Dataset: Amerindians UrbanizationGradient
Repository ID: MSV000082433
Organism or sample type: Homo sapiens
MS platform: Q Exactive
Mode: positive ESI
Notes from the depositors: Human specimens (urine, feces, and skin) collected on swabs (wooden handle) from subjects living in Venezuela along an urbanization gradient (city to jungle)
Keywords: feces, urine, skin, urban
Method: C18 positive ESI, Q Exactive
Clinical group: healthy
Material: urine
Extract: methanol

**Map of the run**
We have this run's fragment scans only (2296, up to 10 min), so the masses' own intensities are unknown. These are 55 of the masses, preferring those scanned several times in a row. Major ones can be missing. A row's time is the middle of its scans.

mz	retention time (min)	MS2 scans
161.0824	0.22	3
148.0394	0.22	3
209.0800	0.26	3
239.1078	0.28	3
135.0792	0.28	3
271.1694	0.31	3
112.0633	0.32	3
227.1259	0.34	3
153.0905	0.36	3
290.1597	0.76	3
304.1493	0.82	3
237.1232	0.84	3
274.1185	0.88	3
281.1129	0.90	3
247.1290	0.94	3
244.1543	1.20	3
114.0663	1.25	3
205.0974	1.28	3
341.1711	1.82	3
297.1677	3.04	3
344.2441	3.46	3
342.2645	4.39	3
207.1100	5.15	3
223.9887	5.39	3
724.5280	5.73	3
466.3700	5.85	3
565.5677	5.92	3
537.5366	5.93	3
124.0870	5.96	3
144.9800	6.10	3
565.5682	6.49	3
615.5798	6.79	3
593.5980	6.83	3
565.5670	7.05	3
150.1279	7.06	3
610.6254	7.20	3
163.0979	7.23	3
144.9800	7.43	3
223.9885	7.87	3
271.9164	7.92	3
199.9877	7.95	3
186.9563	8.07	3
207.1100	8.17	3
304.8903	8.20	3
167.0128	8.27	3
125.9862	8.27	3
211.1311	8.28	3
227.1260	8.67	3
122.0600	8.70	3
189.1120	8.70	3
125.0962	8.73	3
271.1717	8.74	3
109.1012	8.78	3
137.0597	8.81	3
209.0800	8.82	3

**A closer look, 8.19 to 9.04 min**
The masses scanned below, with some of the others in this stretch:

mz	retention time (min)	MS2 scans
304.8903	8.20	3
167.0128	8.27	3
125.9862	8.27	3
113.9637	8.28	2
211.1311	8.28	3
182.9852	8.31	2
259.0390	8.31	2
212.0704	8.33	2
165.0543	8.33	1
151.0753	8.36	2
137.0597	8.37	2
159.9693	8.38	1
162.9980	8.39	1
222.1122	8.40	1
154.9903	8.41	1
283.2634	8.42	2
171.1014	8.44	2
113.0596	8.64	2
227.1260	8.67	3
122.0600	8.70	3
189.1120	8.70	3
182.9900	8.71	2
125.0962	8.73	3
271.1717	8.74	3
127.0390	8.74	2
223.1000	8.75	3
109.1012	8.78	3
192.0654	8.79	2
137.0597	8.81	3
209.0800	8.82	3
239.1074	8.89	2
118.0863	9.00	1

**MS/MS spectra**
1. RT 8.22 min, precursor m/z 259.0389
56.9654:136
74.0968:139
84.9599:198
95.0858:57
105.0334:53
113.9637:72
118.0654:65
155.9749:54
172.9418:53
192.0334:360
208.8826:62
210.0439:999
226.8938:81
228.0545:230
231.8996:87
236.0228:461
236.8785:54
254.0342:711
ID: Reads as metal adduct ion.

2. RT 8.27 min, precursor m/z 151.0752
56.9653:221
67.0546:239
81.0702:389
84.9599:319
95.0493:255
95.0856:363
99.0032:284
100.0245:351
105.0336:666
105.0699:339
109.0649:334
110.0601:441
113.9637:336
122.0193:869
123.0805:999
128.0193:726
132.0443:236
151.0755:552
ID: Mass differences fit CO to 123.0805, C2H2O to 109.0649, CH2O2 to 105.0699, C2H6O to 105.0336. Peaks explained: 123.0805 C8H11O+, 105.0336 C7H5O+, 81.0702 C6H9+. The ion is C9H11O2+. May be an in-source fragment.

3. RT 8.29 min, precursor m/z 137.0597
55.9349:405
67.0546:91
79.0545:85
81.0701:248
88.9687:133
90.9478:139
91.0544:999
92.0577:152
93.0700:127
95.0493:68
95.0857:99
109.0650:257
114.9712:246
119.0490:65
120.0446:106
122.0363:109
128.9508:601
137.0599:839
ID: Mass differences fit CO to 109.0650, CO2 to 93.0700, CH2O2 to 91.0544. Fragments: 109.0650 C7H9O+, 91.0544 C7H7+. C8H9O2+; most likely C8H8O2 as [M+H]+. No structure assigned.

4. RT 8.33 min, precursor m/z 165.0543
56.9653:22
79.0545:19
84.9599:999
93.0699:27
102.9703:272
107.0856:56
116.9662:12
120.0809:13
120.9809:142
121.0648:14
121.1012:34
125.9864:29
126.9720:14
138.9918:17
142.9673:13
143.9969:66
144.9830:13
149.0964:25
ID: The ion is C9H9O3+. May be an in-source fragment. Some main peaks are unassigned, so the spectrum may be mixed.

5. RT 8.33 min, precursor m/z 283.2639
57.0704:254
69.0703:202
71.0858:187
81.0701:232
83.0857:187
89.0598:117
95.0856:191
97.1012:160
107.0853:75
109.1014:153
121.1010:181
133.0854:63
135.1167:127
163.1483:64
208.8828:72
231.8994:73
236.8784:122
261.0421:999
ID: Fragments: 81.0701 C6H9+, 69.0703 C5H9+, 57.0704 C4H9+. The ion is C18H35O2+. Likely class: Fatty Acyls.

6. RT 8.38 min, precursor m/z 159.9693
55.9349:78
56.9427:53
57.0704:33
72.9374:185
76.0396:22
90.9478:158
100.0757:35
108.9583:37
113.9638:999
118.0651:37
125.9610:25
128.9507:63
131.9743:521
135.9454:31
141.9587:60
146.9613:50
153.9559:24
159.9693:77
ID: Reads as inorganic or metal-containing ion.

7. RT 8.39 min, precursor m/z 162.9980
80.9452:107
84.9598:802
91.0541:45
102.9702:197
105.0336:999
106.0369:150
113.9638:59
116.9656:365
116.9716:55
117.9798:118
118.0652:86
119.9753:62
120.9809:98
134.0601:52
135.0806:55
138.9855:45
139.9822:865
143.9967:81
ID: Reads as inorganic or metal-containing ion.

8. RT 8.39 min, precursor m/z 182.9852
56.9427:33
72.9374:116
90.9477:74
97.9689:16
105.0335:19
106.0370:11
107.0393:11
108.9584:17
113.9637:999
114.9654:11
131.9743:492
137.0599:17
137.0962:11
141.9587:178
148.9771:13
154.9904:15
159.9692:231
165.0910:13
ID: Reads as inorganic or metal-containing ion.

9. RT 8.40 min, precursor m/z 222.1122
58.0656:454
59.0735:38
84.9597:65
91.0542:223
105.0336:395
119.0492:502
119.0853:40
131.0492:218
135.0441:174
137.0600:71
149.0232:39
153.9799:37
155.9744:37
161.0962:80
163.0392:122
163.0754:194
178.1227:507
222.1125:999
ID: Mass differences fit CO2 to 178.1227, C3H9N to 163.0392, C3H9NO2 to 131.0492. Fragments: 178.1227 C11H16NO+, 119.0492 C8H7O+, 58.0656 C3H8N+. C12H16NO3+; most likely C12H16NO3 as [M]+. No structure assigned.
Structure candidates for C12H16NO3 [M]+, most likely first: 0.17 C[N+](C)(C)C(C(=O)O)C(=O)c1ccccc1 (in silico); 0.83 other

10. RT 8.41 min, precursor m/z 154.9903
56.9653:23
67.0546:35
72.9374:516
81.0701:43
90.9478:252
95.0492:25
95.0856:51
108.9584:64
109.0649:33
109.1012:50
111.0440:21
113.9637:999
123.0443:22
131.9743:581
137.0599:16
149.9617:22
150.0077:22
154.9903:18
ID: Reads as inorganic or metal-containing ion.

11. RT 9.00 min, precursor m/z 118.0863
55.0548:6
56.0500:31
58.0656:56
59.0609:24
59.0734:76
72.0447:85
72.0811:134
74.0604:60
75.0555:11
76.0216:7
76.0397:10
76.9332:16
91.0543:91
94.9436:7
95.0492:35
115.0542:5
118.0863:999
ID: Assigned product ions: 74.0604 C3H8NO+, 72.0811 C4H10N+, 72.0447 C3H6NO+, 58.0656 C3H8N+. The ion is C5H12NO2+.

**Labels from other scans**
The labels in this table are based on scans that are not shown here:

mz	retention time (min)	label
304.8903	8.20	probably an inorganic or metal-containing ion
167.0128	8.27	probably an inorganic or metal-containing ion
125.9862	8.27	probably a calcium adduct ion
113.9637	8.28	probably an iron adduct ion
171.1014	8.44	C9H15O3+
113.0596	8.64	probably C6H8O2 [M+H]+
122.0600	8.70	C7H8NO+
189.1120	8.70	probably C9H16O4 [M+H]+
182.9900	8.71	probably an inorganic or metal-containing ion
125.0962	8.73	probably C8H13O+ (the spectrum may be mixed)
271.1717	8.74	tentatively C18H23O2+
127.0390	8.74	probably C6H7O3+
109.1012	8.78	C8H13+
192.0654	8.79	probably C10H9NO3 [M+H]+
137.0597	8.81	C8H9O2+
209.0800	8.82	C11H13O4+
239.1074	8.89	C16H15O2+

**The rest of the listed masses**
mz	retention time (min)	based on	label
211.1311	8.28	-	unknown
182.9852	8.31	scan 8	probably an inorganic or metal-containing ion
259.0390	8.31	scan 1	probably a metal adduct ion
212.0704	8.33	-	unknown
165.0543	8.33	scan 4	probably C9H9O3+ (the spectrum may be mixed)
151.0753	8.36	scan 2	probably C9H11O2+
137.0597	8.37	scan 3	probably C8H8O2 [M+H]+
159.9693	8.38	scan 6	probably an inorganic or metal-containing ion
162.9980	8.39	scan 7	probably an inorganic or metal-containing ion
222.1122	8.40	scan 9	probably C12H16NO3 [M]+
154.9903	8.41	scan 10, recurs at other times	probably an inorganic or metal-containing ion (perhaps background, or a peak's tail)
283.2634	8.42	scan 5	C18H35O2+
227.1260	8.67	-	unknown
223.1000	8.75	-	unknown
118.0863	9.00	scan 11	C5H12NO2+